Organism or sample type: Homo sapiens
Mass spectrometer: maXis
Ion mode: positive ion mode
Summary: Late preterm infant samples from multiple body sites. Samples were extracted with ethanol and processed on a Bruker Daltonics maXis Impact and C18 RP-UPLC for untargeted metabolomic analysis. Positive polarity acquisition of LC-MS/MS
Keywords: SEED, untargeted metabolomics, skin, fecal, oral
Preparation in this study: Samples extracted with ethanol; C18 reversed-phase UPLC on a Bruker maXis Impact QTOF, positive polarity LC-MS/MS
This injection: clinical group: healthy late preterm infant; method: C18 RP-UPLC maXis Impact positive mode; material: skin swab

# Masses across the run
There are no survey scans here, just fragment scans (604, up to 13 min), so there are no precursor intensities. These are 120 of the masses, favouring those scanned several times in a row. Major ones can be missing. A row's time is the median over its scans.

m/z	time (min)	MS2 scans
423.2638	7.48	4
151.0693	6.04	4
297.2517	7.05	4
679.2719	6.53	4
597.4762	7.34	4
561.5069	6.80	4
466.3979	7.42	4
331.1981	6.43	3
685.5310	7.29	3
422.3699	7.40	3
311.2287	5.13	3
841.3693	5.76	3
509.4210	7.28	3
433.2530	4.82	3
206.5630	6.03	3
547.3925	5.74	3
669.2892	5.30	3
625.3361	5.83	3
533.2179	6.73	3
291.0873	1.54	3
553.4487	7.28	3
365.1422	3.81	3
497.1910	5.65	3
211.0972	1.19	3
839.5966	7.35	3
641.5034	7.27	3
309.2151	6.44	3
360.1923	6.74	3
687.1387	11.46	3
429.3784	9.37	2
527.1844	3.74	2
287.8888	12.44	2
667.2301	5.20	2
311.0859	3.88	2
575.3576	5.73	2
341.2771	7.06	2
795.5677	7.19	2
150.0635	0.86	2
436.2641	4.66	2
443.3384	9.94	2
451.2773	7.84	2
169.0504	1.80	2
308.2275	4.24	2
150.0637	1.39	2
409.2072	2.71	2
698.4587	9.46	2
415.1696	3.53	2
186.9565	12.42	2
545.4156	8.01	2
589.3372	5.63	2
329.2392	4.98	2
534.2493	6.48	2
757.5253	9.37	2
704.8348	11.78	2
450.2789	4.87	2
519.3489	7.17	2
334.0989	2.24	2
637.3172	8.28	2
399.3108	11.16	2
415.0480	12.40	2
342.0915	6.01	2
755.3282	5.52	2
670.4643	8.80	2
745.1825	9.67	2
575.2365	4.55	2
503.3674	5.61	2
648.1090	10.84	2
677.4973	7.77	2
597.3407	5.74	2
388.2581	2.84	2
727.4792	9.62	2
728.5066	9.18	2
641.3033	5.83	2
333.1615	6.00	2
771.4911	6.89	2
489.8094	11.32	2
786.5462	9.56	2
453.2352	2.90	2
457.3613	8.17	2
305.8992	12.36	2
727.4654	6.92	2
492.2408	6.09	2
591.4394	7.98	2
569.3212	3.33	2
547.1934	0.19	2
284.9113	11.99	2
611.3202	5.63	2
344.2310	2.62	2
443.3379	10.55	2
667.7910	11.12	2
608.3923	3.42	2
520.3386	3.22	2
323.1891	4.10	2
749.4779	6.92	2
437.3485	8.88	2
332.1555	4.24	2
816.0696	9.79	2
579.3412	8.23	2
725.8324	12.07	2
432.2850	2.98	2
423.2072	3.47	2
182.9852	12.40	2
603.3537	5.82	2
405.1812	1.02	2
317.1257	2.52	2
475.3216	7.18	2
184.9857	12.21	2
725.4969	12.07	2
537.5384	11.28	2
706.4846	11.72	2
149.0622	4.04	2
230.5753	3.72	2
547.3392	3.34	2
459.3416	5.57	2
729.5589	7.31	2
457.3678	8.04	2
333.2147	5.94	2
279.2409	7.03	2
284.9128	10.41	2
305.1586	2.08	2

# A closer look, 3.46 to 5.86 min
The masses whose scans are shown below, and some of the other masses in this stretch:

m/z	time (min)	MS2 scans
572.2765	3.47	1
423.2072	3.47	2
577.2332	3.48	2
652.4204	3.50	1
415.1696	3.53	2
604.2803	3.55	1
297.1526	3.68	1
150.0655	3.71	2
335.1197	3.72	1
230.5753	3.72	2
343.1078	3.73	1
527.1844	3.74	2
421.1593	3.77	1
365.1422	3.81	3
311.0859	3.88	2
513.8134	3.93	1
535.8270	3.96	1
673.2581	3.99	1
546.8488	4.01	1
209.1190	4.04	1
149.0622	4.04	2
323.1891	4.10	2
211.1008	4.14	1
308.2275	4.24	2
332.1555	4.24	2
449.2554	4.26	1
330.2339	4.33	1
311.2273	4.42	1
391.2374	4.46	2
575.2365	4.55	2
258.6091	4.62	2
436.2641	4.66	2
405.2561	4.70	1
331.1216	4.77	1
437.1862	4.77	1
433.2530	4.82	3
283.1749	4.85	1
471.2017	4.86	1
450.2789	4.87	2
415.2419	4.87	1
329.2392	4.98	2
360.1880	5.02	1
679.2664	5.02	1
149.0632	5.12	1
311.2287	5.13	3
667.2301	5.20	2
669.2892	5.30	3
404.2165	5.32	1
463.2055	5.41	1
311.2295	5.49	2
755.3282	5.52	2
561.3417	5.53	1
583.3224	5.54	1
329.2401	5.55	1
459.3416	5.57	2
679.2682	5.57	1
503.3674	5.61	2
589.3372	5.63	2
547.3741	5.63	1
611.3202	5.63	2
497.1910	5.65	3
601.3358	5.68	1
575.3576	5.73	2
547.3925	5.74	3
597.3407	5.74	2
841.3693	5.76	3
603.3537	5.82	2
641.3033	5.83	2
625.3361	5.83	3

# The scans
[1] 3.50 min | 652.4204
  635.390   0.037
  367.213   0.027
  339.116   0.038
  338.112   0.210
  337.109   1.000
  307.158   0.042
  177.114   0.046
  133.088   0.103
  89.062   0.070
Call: Ion formula probably C28H62NO15+.

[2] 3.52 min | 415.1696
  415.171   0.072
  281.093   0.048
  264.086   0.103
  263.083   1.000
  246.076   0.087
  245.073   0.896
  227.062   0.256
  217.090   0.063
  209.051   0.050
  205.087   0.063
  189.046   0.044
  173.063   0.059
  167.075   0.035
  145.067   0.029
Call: Tentative formulas, best first: C22H27N2O4S+ 0.44. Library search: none.

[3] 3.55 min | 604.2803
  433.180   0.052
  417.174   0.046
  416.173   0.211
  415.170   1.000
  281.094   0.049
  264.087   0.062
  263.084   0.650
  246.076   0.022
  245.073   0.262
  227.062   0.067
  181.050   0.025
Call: C30H39N5NaO7+; most likely C30H39N5O7 as [M+Na]+. No structure assigned. This ion alone may not settle the call.

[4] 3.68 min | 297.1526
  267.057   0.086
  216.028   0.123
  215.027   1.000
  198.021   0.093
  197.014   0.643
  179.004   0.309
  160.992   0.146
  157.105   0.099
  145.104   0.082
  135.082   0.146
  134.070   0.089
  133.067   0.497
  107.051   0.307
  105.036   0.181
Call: Ion formula probably C19H21O3+. A better scan would help confirm this. Much of the strong signal is not assigned to this ion.

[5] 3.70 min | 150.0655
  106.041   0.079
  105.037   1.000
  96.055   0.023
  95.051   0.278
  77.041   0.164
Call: Ion formula probably C7H8N3O+. A better scan would help confirm this. Much of the strong signal is not assigned to this ion.

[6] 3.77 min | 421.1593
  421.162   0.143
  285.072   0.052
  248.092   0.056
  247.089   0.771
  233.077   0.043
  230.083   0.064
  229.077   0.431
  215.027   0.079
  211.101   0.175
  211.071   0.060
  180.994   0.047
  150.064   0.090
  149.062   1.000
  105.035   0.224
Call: No confident formula. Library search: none.

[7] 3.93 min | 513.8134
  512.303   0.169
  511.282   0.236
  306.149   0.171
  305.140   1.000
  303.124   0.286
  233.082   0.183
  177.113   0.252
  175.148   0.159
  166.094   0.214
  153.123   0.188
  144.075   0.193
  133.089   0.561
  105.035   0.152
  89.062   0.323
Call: Low-mass fragments fit 144.075 C5H10N3O2+. No confident formula. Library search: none.

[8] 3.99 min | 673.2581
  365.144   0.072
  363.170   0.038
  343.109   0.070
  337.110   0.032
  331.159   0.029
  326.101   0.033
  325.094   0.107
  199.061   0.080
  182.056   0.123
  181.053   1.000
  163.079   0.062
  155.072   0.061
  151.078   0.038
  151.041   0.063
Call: C34H41O14+; most likely C34H40O14 as [M+H]+. No structure assigned. Much of the strong signal is not assigned to this ion.

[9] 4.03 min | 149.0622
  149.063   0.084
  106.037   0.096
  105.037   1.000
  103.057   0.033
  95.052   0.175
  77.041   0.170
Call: Tentative formulas, best first: C6H13O2S+ 0.40. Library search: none.

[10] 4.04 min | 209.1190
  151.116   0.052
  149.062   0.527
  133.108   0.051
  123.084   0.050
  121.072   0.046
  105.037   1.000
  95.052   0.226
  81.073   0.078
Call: Ion formula probably C12H17O3+. A better scan would help confirm this. Much of the strong signal is not assigned to this ion.

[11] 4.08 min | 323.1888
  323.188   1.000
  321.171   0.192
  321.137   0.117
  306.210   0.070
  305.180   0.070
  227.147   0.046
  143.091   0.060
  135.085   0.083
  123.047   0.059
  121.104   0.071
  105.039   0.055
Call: Ion formula probably C18H27O5+. A better scan would help confirm this.

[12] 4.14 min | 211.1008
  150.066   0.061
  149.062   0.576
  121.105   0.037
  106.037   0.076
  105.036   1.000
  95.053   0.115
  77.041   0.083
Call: Tentative formulas, best first: C8H19O4S+ 0.18. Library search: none.

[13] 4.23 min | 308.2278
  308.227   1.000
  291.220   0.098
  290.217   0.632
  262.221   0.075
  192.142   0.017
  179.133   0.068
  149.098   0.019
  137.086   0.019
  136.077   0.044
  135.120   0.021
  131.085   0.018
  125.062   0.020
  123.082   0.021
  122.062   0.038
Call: Precursor loses H2O to 290.217, CH2O2 to 262.221. No confident formula. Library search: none.

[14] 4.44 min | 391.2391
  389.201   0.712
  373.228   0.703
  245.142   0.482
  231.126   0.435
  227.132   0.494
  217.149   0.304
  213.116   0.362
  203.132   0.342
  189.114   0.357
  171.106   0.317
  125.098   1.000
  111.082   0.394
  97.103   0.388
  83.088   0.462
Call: Precursor loses H2O to 373.228. Low-mass fragments fit 97.103 C7H13+. No confident formula. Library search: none.

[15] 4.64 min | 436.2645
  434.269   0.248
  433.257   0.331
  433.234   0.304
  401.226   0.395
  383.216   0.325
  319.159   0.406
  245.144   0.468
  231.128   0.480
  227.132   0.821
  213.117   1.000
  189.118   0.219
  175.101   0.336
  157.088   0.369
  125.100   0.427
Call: Ion formula probably C21H40NO6S+. The selected precursor is its M+2 isotope peak.

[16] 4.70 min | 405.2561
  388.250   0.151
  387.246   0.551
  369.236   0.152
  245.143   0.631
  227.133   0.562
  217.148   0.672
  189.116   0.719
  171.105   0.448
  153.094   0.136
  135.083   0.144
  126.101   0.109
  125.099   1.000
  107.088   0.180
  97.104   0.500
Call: Ion formula probably C24H34N2NaO2+. This ion alone may not settle the call.
Annotated peaks:
135.083: C9H11O+
387.246: C24H32N2NaO+ (loss of H2O)

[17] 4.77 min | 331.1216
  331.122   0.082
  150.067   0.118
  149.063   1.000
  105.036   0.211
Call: Ion formula probably C18H19O6+. A better scan would help confirm this. Much of the strong signal is not assigned to this ion.

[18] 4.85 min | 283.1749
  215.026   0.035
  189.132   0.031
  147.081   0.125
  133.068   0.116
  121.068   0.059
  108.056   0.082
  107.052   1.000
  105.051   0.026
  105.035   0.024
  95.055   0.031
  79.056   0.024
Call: Tentative formulas, best first: C16H27O2S+ 0.40. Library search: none.

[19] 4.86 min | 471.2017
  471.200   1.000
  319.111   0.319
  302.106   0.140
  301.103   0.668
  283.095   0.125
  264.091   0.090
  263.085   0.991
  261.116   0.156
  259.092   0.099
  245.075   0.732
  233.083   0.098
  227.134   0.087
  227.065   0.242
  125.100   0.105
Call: Ion formula probably C24H32NaO8+. A better scan would help confirm this. Much of the strong signal is not assigned to this ion.

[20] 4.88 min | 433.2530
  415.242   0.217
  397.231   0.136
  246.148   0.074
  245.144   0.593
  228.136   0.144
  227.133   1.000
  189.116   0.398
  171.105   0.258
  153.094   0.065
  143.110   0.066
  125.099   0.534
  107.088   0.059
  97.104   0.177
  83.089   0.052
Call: Precursor loses H2O to 415.242, 2 H2O to 397.231. No confident formula. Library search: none.

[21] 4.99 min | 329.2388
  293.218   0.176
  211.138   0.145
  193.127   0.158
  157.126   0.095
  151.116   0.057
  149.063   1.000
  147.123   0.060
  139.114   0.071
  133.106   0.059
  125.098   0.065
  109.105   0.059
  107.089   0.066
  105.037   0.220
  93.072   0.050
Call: Precursor loses 2 H2O to 293.218. Low-mass fragments fit 125.098 C8H13O+. No confident formula. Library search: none.

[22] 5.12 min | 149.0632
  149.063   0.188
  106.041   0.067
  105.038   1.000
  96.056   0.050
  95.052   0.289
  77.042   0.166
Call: Tentative formulas, best first: C6H13O2S+ 0.23. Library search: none.

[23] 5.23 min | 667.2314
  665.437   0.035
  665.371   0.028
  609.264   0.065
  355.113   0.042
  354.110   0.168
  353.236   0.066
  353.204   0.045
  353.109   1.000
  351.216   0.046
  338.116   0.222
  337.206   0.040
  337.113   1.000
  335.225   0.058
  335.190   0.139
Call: Tentative formulas, best first: C25H39N4O17+ 0.15. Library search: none.

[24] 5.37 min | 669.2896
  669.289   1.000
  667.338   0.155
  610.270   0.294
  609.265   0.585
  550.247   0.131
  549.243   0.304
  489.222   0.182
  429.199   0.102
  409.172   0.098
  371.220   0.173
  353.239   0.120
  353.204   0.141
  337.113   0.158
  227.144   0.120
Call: Precursor loses C2H4O2 to 609.265, C6H12O6 to 489.222. Tentative formulas, best first: C29H50O15P+ 0.23. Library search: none.

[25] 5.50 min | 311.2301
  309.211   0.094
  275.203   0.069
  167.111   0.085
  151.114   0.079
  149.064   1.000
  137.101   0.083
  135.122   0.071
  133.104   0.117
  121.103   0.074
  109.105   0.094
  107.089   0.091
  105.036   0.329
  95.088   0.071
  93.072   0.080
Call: Low-mass fragments fit 121.103 C9H13+, 93.072 C7H9+. No confident formula. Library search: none.

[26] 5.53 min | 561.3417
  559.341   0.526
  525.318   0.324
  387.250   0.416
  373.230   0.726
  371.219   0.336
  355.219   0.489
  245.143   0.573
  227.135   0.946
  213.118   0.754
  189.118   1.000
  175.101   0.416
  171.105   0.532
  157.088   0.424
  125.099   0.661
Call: Precursor loses 2 H2O to 525.318. No confident formula. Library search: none.

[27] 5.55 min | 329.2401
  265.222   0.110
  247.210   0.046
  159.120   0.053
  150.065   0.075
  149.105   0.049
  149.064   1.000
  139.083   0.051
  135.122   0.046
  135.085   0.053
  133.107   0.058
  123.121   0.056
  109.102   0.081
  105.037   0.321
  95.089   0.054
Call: Ion formula probably C17H33N2O4+. A better scan would help confirm this. Much of the strong signal is not assigned to this ion.

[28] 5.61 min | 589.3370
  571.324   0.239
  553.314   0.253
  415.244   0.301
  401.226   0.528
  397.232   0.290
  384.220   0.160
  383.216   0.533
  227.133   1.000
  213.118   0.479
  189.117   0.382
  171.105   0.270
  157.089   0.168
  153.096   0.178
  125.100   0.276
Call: Precursor loses H2O to 571.324, 2 H2O to 553.314. No confident formula. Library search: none.

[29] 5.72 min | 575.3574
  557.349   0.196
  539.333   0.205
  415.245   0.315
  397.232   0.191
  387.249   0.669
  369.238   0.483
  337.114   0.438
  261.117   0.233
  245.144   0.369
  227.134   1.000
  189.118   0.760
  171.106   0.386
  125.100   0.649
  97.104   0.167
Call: Precursor loses H2O to 557.349, 2 H2O to 539.333. No confident formula. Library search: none.

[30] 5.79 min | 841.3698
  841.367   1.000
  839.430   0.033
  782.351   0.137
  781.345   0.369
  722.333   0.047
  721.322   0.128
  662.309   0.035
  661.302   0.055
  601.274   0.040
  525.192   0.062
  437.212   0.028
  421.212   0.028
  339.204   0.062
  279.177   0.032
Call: Precursor loses C2H4O2 to 781.345, C6H12O6 to 661.302. No confident formula. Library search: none.

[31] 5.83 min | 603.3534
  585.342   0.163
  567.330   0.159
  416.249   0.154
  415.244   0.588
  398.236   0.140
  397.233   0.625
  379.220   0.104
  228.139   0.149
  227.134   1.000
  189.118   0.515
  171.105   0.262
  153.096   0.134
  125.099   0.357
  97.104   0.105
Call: Precursor loses H2O to 585.342, 2 H2O to 567.330. No confident formula. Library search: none.

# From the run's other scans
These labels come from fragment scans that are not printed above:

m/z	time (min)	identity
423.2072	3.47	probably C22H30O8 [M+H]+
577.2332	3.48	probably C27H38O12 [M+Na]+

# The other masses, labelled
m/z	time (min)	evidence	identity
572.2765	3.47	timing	probably [M+NH4]+ of the molecule that gives 577.2332 (C27H38O12)
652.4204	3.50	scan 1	tentatively C28H62NO15+
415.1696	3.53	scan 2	no label
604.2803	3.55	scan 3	probably C30H39N5O7 [M+Na]+
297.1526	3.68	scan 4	tentatively C19H21O3+ (the spectrum may be mixed)
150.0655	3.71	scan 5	tentatively C7H8N3O+ (the spectrum may be mixed)
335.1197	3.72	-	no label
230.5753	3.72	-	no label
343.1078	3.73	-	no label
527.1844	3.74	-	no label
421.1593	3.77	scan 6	no label
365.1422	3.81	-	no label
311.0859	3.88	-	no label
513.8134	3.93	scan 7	no label
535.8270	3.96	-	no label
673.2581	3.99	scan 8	probably C34H40O14 [M+H]+ (the spectrum may be mixed)
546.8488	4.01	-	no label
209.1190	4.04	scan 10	tentatively C12H17O3+ (the spectrum may be mixed)
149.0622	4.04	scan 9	no label
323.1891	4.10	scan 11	tentatively C18H27O5+
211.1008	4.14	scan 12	no label
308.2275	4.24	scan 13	no label
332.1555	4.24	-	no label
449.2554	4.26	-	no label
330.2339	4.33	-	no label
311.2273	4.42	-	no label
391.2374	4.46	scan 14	no label
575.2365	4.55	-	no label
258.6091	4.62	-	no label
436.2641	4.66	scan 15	perhaps an isotope peak of C21H40NO6S+
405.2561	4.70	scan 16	tentatively C24H34N2NaO2+
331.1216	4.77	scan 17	tentatively C18H19O6+ (the spectrum may be mixed)
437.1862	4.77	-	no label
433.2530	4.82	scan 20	no label
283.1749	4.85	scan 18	no label
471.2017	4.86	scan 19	tentatively C24H32NaO8+ (the spectrum may be mixed)
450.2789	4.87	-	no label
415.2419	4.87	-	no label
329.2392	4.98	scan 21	no label
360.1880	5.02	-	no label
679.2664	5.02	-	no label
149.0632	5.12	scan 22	no label
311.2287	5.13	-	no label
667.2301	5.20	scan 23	no label
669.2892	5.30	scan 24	no label
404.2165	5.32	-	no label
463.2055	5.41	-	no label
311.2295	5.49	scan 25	no label
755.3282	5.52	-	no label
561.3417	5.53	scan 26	no label
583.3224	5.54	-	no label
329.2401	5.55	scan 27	tentatively C17H33N2O4+ (the spectrum may be mixed)
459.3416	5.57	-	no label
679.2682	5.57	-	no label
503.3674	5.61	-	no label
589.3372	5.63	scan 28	no label
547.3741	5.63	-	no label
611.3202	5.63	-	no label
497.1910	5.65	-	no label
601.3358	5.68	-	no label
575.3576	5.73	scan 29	no label
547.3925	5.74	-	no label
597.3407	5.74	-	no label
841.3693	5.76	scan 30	no label
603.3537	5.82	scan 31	no label
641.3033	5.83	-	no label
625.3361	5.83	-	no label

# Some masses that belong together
- At 3.48 min, 2 masses probably come from one molecule, C27H38O12: 577.2332 [M+Na]+ and 572.2765 [M+NH4]+.